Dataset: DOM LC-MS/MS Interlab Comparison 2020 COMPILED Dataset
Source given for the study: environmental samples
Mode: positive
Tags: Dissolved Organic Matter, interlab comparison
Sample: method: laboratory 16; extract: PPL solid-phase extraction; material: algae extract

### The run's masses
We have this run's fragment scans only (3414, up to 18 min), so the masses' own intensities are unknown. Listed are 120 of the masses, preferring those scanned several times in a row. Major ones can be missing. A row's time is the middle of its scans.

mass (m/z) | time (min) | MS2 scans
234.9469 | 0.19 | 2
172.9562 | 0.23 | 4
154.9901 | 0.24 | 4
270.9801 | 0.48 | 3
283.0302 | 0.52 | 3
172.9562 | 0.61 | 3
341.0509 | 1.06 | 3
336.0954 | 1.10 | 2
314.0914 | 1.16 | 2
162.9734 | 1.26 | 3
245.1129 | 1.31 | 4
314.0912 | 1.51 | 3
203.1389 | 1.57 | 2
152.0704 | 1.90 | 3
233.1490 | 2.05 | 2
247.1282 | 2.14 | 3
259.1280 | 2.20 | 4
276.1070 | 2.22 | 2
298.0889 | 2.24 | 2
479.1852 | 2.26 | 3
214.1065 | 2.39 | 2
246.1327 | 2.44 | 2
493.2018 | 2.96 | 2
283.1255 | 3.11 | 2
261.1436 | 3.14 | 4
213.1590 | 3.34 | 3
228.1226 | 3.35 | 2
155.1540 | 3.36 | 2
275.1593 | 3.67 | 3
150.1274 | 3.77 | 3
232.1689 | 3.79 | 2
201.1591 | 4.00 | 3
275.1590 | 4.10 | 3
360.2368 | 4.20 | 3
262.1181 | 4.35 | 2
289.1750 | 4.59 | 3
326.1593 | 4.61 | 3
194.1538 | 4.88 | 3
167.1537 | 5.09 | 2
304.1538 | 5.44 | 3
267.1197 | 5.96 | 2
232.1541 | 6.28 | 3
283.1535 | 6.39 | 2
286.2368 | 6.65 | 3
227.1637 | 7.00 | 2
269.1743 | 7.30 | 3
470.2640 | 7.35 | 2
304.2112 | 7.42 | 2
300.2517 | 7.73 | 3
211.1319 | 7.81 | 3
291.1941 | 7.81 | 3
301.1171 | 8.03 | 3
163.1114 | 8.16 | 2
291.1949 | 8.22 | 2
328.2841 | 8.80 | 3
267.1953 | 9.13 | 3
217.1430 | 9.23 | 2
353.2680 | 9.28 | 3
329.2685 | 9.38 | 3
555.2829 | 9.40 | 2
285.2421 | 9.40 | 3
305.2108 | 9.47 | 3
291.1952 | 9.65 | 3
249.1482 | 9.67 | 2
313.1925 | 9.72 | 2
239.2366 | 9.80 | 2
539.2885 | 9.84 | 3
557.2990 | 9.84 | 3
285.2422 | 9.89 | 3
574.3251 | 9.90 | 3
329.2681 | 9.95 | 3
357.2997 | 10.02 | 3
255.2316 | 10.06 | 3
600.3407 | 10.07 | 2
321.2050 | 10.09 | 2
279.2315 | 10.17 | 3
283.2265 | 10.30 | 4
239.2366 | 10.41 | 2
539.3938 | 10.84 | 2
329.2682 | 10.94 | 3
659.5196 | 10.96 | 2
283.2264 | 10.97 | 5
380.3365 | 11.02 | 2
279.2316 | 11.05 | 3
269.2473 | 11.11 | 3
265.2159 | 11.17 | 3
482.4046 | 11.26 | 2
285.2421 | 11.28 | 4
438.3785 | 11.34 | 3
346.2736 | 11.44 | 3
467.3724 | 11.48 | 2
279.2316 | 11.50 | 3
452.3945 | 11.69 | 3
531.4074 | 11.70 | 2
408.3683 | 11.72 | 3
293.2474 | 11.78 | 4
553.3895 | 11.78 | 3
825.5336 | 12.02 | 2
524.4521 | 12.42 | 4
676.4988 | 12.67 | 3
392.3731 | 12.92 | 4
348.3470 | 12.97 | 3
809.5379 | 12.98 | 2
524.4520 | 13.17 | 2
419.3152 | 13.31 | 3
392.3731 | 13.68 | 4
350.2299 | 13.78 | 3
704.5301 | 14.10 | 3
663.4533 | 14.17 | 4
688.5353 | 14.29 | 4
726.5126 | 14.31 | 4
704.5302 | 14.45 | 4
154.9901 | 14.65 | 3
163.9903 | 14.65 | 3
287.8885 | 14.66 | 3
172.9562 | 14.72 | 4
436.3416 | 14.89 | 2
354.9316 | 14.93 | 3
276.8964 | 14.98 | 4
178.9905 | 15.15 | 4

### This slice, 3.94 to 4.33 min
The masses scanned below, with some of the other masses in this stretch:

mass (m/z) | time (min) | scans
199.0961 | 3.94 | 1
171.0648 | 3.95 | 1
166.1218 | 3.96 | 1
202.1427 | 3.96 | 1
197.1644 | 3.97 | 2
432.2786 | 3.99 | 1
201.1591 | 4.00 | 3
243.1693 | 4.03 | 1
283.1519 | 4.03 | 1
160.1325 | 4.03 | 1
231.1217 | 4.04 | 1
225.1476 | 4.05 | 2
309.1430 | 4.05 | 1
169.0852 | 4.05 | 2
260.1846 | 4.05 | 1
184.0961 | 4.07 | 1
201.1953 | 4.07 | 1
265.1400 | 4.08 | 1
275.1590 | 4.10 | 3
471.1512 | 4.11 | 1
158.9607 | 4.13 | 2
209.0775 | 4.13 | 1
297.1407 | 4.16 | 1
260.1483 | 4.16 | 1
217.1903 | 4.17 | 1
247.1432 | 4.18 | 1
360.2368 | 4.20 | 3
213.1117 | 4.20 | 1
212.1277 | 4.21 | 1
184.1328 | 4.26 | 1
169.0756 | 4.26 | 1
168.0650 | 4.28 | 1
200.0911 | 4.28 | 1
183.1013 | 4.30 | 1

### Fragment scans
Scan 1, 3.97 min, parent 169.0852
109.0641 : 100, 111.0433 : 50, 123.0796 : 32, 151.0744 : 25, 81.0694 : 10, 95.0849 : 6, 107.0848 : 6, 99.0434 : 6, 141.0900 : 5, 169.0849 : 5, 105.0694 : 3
Composition C9H13O3+; not identified further. Confidence 1.00.
Ranked candidates for C9H12O3 [M+H]+: 3-methyl-2-(3-oxobutyl)-2H-furan-5-one, CC(=O)CCC1OC(=O)C=C1C, p=0.09; Epoxyoxophorone, CC1(C)CC(=O)C2OC2(C)C1=O, p=0.04; 2-(3-oxobutyl)cyclopentane-1,3-dione, CC(=O)CCC1C(=O)CCC1=O, p=0.03; CC(=O)CCC1=C(C)COC1=O (in silico), p=0.03; not listed, p=0.81
Peak formulas, by exact mass: 81.0694: C6H9+ (C3H4O3 lost); 95.0849: C7H11+ (C2H2O3 lost); 99.0434: C5H7O2+ (C4H6O lost); 107.0848: C8H11+ (CH2O3 lost); 109.0641: C7H9O+ (C2H4O2 lost); 111.0433: C6H7O2+ (C3H6O lost); 123.0796: C8H11O+ (CH2O2 lost); 141.0900: C8H13O2+ (CO lost); 151.0744: C9H11O2+ (H2O lost); 169.0849: precursor

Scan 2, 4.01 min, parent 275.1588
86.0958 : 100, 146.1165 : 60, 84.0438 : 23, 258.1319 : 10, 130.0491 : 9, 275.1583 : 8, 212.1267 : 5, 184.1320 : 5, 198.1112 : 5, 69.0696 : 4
Ion C12H23N2O5+, likely [M+H]+ of C12H22N2O5; structure open. Confidence 1.00. Likely class: Carboxylic acids and derivatives.
Ranked candidates for C12H22N2O5 [M+H]+: COC(=O)C(CC(C)C)NC(=O)CCC(N)C(=O)O (in silico), p=0.23; not listed, p=0.77
Peak formulas, by exact mass: 84.0438: C4H6NO+; 86.0958: C5H12N+; 130.0491: C5H8NO3+; 146.1165: C7H16NO2+; 184.1320: C10H18NO2+ (C2H5NO3 lost); 198.1112: C10H16NO3+ (C2H7NO2 lost); 212.1267: C11H18NO3+ (CH5NO2 lost); 275.1583: precursor

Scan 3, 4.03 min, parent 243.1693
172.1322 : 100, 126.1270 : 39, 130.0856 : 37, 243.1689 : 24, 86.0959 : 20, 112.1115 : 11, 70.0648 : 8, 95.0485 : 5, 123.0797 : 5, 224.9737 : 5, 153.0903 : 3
Ion C12H23N2O3+, likely [M+H]+ of C12H22N2O3; structure open. Confidence 0.86. Likely class: Carboxylic acids and derivatives.
Peak formulas, by exact mass: 70.0648: C4H8N+; 86.0959: C5H12N+; 95.0485: C6H7O+; 112.1115: C7H14N+; 123.0797: C8H11O+; 126.1270: C8H16N+; 130.0856: C6H12NO2+; 172.1322: C9H18NO2+ (C3H5NO lost); 243.1689: precursor

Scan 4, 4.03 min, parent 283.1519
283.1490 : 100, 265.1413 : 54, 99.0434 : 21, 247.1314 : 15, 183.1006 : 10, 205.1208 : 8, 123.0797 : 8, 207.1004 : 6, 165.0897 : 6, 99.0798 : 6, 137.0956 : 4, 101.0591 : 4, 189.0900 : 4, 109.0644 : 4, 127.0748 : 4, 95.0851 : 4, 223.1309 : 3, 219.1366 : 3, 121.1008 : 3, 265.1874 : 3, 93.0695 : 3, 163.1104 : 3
Precursor loses H2O to 265.1413, 2 H2O to 247.1314. Fragments with one fitting formula: 137.0956 C9H13O+, 127.0748 C7H11O2+, 121.1008 C9H13+, 109.0644 C7H9O+, 101.0591 C5H9O2+, 99.0798 C6H11O+, 95.0851 C7H11+, 93.0695 C7H9+. Formula: undetermined. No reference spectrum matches.

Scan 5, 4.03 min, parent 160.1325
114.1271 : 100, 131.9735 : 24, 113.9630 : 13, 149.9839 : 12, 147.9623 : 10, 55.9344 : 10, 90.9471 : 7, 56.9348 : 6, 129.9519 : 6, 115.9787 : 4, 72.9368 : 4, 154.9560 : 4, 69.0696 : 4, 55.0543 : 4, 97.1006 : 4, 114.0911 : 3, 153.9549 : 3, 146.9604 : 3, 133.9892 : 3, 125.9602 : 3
Best ion formula, uncertain: C8H18NO2+. A better scan would help confirm this. Confidence 0.59.
Peak formulas, by exact mass: 114.1271: C7H16N+ (CH2O2 lost)

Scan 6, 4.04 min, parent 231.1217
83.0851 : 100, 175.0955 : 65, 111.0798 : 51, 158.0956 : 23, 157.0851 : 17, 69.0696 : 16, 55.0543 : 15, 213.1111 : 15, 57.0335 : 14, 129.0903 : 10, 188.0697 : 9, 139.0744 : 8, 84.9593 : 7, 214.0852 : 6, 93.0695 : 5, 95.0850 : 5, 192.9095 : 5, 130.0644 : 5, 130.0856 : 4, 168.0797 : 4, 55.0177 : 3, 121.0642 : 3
Composition C11H19O5+; not identified further. Confidence 0.99.
Ranked candidates for C11H18O5 [M+H]+: 8-(oxiran-2-ylmethoxy)-8-oxooctanoic acid, O=C(O)CCCCCCC(=O)OCC1CO1, p=0.24; O=C1CCCCCCC(=O)OC(CO)CO1 (in silico), p=0.03; not listed, p=0.73
Peak formulas, by exact mass: 55.0543: C4H7+; 57.0335: C3H5O+; 69.0696: C5H9+; 83.0851: C6H11+; 93.0695: C7H9+; 95.0850: C7H11+; 111.0798: C7H11O+; 129.0903: C7H13O2+; 139.0744: C8H11O2+ (C3H8O3 lost); 157.0851: C8H13O3+ (C3H6O2 lost); 175.0955: C8H15O4+ (C3H4O lost); 213.1111: C11H17O4+ (H2O lost)

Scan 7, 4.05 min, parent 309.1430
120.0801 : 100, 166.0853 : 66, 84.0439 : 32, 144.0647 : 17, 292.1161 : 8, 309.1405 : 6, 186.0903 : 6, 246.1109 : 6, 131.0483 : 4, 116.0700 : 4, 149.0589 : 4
Ion C15H21N2O5+, likely [M+H]+ of C15H20N2O5; structure open. Confidence 0.99. Likely class: Carboxylic acids and derivatives.
Ranked candidates for C15H20N2O5 [M+H]+: COC(=O)C(N)CCC(=O)NC(Cc1ccccc1)C(=O)O (in silico), p=0.16; not listed, p=0.84
Peak formulas, by exact mass: 84.0439: C4H6NO+; 116.0700: C5H10NO2+; 120.0801: C8H10N+; 131.0483: C9H7O+; 144.0647: C6H10NO3+; 149.0589: C9H9O2+; 166.0853: C9H12NO2+; 186.0903: C12H12NO+; 309.1405: precursor

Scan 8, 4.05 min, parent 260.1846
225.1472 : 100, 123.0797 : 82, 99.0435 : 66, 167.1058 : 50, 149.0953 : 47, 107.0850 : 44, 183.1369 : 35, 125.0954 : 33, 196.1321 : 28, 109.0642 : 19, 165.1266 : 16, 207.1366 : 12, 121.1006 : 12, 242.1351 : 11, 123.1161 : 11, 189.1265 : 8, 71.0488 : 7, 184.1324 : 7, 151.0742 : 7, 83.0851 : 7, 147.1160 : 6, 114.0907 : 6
Composition C13H26NO4+; not identified further. Confidence 0.99.
Peak formulas, by exact mass: 71.0488: C4H7O+; 83.0851: C6H11+; 99.0435: C5H7O2+; 107.0850: C8H11+; 109.0642: C7H9O+; 121.1006: C9H13+; 123.0797: C8H11O+; 123.1161: C9H15+; 125.0954: C8H13O+; 147.1160: C11H15+; 149.0953: C10H13O+; 165.1266: C11H17O+; 167.1058: C10H15O2+; 183.1369: C11H19O2+ (C2H7NO2 lost); 184.1324: C10H18NO2+ (C3H8O2 lost); 189.1265: C13H17O+; 196.1321: C11H18NO2+; 207.1366: C13H19O2+ (2 H2O + NH3 lost); 225.1472: C13H21O3+ (H2O + NH3 lost)

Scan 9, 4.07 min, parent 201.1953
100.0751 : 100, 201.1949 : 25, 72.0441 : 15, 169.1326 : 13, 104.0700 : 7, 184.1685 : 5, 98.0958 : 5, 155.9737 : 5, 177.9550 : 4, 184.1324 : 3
Ion C11H25N2O+, likely [M+H]+ of C11H24N2O; structure open. Confidence 0.98.
Ranked candidates for C11H24N2O [M+H]+: CCCCCCNCCCNC(C)=O (in silico), p=0.12; CCC(C)C(C)NCCCNC(C)=O (in silico), p=0.05; not listed, p=0.83
Peak formulas, by exact mass: 72.0441: C3H6NO+; 98.0958: C6H12N+; 100.0751: C5H10NO+; 184.1685: C11H22NO+ (NH3 lost); 201.1949: precursor

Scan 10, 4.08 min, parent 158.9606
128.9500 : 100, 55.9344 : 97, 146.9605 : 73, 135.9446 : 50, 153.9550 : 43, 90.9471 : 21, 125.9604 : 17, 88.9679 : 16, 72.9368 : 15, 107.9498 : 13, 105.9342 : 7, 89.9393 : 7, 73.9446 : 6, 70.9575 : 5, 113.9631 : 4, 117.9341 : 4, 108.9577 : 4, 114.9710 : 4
Reads as inorganic or metal-containing ion. Confidence 0.80.

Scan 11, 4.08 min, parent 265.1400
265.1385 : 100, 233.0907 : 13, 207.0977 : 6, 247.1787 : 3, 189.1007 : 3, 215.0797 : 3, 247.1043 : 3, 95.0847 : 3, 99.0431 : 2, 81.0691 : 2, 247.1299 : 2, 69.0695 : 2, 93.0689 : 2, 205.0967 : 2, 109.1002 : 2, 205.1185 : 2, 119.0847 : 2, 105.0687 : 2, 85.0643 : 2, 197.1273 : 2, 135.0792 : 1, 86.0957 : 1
Precursor loses H2O to 247.1299, C2H4O2 to 205.1185. Fragments with one fitting formula: 86.0957 C5H12N+, 85.0643 C5H9O+, 81.0691 C6H9+, 69.0695 C5H9+. Formula: undetermined. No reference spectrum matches.

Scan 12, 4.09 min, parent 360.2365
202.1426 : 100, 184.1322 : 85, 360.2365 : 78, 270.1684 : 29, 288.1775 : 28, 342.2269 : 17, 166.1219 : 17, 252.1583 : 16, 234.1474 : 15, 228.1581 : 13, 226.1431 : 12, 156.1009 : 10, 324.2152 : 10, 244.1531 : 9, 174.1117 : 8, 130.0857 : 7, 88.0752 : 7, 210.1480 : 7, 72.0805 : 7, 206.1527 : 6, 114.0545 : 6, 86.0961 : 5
Ion C18H34NO6+, likely [M+H]+ of C18H33NO6; structure open. Confidence 0.92.
Peak formulas, by exact mass: 72.0805: C4H10N+; 86.0961: C5H12N+; 88.0752: C4H10NO+; 114.0545: C5H8NO2+; 130.0857: C6H12NO2+; 156.1009: C8H14NO2+; 166.1219: C10H16NO+; 174.1117: C8H16NO3+; 184.1322: C10H18NO2+; 202.1426: C10H20NO3+; 210.1480: C12H20NO2+; 226.1431: C12H20NO3+; 228.1581: C12H22NO3+; 244.1531: C12H22NO4+; 270.1684: C14H24NO4+ (C4H10O2 lost); 324.2152: C18H30NO4+ (2 H2O lost); 342.2269: C18H32NO5+ (H2O lost); 360.2365: precursor

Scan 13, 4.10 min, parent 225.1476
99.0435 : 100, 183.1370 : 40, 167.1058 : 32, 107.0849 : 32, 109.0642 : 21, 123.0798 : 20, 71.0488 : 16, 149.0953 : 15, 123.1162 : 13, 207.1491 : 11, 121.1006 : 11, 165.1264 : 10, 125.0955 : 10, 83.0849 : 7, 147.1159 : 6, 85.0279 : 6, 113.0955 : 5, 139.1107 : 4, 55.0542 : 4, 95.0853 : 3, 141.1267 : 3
Composition C13H21O3+; not identified further. Confidence 1.00.
Peak formulas, by exact mass: 71.0488: C4H7O+; 83.0849: C6H11+; 85.0279: C4H5O2+; 99.0435: C5H7O2+; 107.0849: C8H11+; 109.0642: C7H9O+; 113.0955: C7H13O+; 121.1006: C9H13+; 123.0798: C8H11O+; 123.1162: C9H15+; 125.0955: C8H13O+; 147.1159: C11H15+ (C2H6O3 lost); 149.0953: C10H13O+ (C3H8O2 lost); 165.1264: C11H17O+ (C2H4O2 lost); 167.1058: C10H15O2+ (C3H6O lost); 183.1370: C11H19O2+ (C2H2O lost)

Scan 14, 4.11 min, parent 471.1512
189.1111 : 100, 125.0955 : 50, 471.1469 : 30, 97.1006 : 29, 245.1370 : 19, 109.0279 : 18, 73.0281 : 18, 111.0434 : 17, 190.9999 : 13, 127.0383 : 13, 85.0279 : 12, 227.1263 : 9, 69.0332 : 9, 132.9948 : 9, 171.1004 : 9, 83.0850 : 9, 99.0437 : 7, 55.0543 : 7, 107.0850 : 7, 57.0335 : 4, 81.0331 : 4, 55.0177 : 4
Tentatively the lipid SQMG 9:1;O2 (C18H32O13S, [M+H-H2O]+). Confidence 0.78.
Peak formulas, by exact mass: 55.0543: C4H7+; 57.0335: C3H5O+; 69.0332: C4H5O+; 73.0281: C3H5O2+; 83.0850: C6H11+; 85.0279: C4H5O2+; 97.1006: C7H13+; 99.0437: C5H7O2+; 107.0850: C8H11+; 109.0279: C6H5O2+; 111.0434: C6H7O2+; 125.0955: C8H13O+; 127.0383: C6H7O3+; 132.9948: C4H5O3S+; 171.1004: C9H15O3+; 189.1111: C9H17O4+; 190.9999: C6H7O5S+; 245.1370: C12H21O5+; 471.1469: precursor

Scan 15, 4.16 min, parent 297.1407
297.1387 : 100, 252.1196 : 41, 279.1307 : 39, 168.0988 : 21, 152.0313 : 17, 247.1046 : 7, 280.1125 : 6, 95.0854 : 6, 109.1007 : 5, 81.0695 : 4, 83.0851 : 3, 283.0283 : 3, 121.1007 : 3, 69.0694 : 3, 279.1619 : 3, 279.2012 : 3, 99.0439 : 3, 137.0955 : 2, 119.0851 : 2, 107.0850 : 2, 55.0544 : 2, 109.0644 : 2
Elutes with scan 2, and the two masses fit one molecule, C12H22N2O5, as [M+H]+ there and [M+Na]+ here. Without that clue: Precursor loses H2O to 279.1307, CH3NO to 252.1196, C5H7NO3 to 168.0988. Ranked ion formulas (unconfirmed): C12H22N2NaO5+, score 0.56. Top candidate: [M+Na]+ of C12H22N2O5. Assuming C12H22N2NaO5+: peaks explained: 279.1307 C12H20N2NaO4+, 252.1196 C11H19NNaO4+, 168.0988 C7H15NNaO2+, 152.0313 C5H7NNaO3+, 137.0955 C9H13O+, 121.1007 C9H13+, 119.0851 C9H11+, 109.1007 C8H13+, 109.0644 C7H9O+, 107.0850 C8H11+, 99.0439 C5H7O2+, 95.0854 C7H11+, 83.0851 C6H11+, 81.0695 C6H9+, 69.0694 C5H9+, 55.0544 C4H7+. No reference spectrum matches.

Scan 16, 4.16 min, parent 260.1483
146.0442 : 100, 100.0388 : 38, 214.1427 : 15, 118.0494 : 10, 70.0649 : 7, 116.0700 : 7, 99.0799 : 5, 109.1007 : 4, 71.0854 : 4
Ion C12H22NO5+, likely [M+H]+ of C12H21NO5; structure open. Confidence 0.97. Likely class: Carboxylic acids and derivatives.
Ranked candidates for C12H21NO5 [M+H]+: CCCCCC(=O)CC(NC(C)C(=O)O)C(=O)O (in silico), p=0.20; not listed, p=0.80
Peak formulas, by exact mass: 70.0649: C4H8N+; 99.0799: C6H11O+; 100.0388: C4H6NO2+; 116.0700: C5H10NO2+; 118.0494: C4H8NO3+; 146.0442: C5H8NO4+; 214.1427: C11H20NO3+ (CH2O2 lost)

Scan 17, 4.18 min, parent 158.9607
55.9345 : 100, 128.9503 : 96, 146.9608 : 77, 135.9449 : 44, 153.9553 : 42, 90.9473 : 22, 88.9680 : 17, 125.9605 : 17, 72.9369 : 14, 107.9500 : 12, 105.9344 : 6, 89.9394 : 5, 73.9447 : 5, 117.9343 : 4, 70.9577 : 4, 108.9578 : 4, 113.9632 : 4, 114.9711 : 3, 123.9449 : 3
Reads as inorganic or metal-containing ion. Confidence 0.80.

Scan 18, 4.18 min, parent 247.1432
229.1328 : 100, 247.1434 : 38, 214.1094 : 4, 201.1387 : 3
Composition C14H19N2O2+; not identified further. Confidence 1.00.
Peak formulas, by exact mass: 229.1328: C14H17N2O+ (H2O lost); 247.1434: precursor

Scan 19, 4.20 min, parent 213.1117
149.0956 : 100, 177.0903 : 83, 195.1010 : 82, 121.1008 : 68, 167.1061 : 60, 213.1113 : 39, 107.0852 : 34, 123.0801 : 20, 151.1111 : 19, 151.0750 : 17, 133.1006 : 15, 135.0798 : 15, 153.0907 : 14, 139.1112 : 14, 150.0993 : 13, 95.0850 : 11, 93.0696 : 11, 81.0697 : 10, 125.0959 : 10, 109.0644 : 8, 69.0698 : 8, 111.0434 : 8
Ion C11H17O4+, likely [M+H]+ of C11H16O4; structure open. Confidence 0.89.
Peak formulas, by exact mass: 69.0698: C5H9+; 81.0697: C6H9+; 93.0696: C7H9+; 95.0850: C7H11+; 107.0852: C8H11+; 109.0644: C7H9O+; 111.0434: C6H7O2+; 121.1008: C9H13+ (C2H4O4 lost); 123.0801: C8H11O+ (C3H6O3 lost); 125.0959: C8H13O+ (C3H4O3 lost); 133.1006: C10H13+ (CH4O4 lost); 135.0798: C9H11O+ (C2H6O3 lost); 139.1112: C9H15O+ (C2H2O3 lost); 149.0956: C10H13O+ (CH2O2 + H2O lost); 151.0750: C9H11O2+ (C2H6O2 lost); 151.1111: C10H15O+ (CH2O3 lost); 153.0907: C9H13O2+ (C2H4O2 lost); 167.1061: C10H15O2+ (CH2O2 lost); 177.0903: C11H13O2+ (2 H2O lost); 195.1010: C11H15O3+ (H2O lost); 213.1113: precursor

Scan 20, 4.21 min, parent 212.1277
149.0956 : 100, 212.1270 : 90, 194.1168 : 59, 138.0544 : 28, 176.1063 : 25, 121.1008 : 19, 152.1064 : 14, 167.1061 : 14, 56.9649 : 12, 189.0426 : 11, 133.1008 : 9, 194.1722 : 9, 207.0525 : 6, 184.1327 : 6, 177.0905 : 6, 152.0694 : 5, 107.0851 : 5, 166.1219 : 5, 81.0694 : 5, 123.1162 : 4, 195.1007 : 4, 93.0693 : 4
Composition C11H18NO3+; not identified further. Confidence 1.00.
Peak formulas, by exact mass: 81.0694: C6H9+; 93.0693: C7H9+; 107.0851: C8H11+; 121.1008: C9H13+ (C2H5NO3 lost); 123.1162: C9H15+ (C2H3NO3 lost); 133.1008: C10H13+ (CH5NO3 lost); 138.0544: C7H8NO2+ (C4H10O lost); 149.0956: C10H13O+ (CH5NO2 lost); 152.0694: C8H10NO2+ (C3H8O lost); 152.1064: C9H14NO+ (C2H4O2 lost); 166.1219: C10H16NO+ (CH2O2 lost); 167.1061: C10H15O2+ (CH3NO lost); 176.1063: C11H14NO+ (2 H2O lost); 177.0905: C11H13O2+ (H2O + NH3 lost); 184.1327: C10H18NO2+ (CO lost); 194.1168: C11H16NO2+ (H2O lost); 195.1007: C11H15O3+ (NH3 lost); 212.1270: precursor

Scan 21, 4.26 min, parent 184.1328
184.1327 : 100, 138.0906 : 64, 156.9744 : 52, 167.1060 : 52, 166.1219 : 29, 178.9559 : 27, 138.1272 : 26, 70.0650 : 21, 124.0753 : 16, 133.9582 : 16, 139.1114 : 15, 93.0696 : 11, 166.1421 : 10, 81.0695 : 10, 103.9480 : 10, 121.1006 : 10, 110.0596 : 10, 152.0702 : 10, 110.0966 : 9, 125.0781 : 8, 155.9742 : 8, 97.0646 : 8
Ion C10H18NO2+, likely [M+H]+ of C10H17NO2; structure open. Confidence 0.85.
Peak formulas, by exact mass: 70.0650: C4H8N+; 81.0695: C6H9+; 93.0696: C7H9+ (C3H9NO2 lost); 97.0646: C6H9O+ (C4H9NO lost); 110.0596: C6H8NO+ (C4H10O lost); 110.0966: C7H12N+ (C3H6O2 lost); 121.1006: C9H13+ (CH5NO2 lost); 124.0753: C7H10NO+ (C3H8O lost); 138.0906: C8H12NO+ (C2H6O lost); 138.1272: C9H16N+ (CH2O2 lost); 139.1114: C9H15O+ (CH3NO lost); 166.1219: C10H16NO+ (H2O lost); 167.1060: C10H15O2+ (NH3 lost); 184.1327: precursor

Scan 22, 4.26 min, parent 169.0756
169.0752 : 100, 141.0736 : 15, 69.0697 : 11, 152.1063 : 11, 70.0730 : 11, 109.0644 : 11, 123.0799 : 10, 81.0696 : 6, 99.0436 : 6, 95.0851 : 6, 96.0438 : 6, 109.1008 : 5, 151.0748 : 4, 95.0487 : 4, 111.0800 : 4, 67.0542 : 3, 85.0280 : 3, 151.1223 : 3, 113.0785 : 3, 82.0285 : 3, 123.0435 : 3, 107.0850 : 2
Fragments with one fitting formula: 109.1008 C8H13+, 107.0850 C8H11+, 95.0851 C7H11+, 81.0696 C6H9+. Formula: undetermined. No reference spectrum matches.

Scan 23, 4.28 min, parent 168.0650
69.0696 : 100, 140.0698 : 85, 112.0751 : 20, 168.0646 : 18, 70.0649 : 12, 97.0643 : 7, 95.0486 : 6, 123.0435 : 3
Composition C8H10NO3+; not identified further. Confidence 0.99.
Peak formulas, by exact mass: 69.0696: C5H9+ (C3HNO3 lost); 70.0649: C4H8N+ (C4H2O3 lost); 95.0486: C6H7O+ (C2H3NO2 lost); 97.0643: C6H9O+ (C2HNO2 lost); 112.0751: C6H10NO+ (C2O2 lost); 140.0698: C7H10NO2+ (CO lost); 168.0646: precursor

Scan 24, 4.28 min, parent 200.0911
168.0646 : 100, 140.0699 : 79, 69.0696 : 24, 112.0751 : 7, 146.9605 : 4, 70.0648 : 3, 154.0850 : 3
Composition C9H14NO4+; not identified further. Confidence 0.93.
Peak formulas, by exact mass: 69.0696: C5H9+; 112.0751: C6H10NO+ (C3H4O3 lost); 140.0699: C7H10NO2+ (C2H4O2 lost); 168.0646: C8H10NO3+ (CH4O lost)

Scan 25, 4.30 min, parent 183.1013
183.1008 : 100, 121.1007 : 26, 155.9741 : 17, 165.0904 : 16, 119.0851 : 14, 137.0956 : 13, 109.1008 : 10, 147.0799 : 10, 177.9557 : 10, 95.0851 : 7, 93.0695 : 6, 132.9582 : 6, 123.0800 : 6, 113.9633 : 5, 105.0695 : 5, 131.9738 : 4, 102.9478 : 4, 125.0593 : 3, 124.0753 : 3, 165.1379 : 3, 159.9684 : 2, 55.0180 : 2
Composition C10H15O3+; not identified further. Confidence 0.99.
Peak formulas, by exact mass: 55.0180: C3H3O+; 93.0695: C7H9+ (C3H6O3 lost); 95.0851: C7H11+ (C3H4O3 lost); 105.0695: C8H9+ (C2H6O3 lost); 109.1008: C8H13+ (C2H2O3 lost); 119.0851: C9H11+ (CH2O2 + H2O lost); 121.1007: C9H13+ (CH2O3 lost); 123.0800: C8H11O+ (C2H4O2 lost); 125.0593: C7H9O2+ (C3H6O lost); 137.0956: C9H13O+ (CH2O2 lost); 147.0799: C10H11O+ (2 H2O lost); 165.0904: C10H13O2+ (H2O lost); 183.1008: precursor

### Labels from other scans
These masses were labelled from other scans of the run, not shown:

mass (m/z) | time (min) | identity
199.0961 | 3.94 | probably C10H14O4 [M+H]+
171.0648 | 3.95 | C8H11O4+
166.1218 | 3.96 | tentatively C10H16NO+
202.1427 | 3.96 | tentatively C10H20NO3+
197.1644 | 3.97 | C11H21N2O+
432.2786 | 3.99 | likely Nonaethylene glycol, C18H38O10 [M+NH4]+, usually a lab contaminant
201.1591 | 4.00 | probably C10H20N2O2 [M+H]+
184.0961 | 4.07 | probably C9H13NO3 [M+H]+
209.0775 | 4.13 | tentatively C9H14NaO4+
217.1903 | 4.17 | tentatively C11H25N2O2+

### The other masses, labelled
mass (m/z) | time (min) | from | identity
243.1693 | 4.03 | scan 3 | probably C12H22N2O3 [M+H]+
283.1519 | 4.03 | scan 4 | not assigned
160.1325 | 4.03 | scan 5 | tentatively C8H18NO2+
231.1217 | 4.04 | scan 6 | C11H19O5+
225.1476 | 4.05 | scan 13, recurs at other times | C13H21O3+ (perhaps background, or a peak's tail)
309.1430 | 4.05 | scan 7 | probably C15H20N2O5 [M+H]+
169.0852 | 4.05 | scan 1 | C9H13O3+
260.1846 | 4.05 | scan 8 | C13H26NO4+
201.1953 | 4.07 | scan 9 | probably C11H24N2O [M+H]+
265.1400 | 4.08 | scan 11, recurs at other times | not assigned (perhaps background, or a peak's tail)
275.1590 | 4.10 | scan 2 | probably C12H22N2O5 [M+H]+
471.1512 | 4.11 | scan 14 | tentatively SQMG 9:1;O2, C18H32O13S [M+H-H2O]+
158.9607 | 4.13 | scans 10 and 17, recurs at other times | probably an inorganic or metal-containing ion (perhaps background, or a peak's tail)
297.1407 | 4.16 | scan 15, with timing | probably [M+Na]+ of the molecule that gives 275.1590 (C12H22N2O5)
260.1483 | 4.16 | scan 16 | probably C12H21NO5 [M+H]+
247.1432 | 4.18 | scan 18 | C14H19N2O2+
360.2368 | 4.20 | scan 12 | probably C18H33NO6 [M+H]+
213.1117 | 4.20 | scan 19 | probably C11H16O4 [M+H]+
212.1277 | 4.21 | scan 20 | C11H18NO3+
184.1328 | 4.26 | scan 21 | probably C10H17NO2 [M+H]+
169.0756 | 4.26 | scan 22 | not assigned
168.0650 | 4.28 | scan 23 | C8H10NO3+
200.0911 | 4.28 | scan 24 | C9H14NO4+
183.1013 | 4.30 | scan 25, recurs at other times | C10H15O3+ (perhaps background, or a peak's tail)

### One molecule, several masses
- At 4.10 min, 2 masses probably come from one molecule, C12H22N2O5: 275.1590 [M+H]+ and 297.1407 [M+Na]+.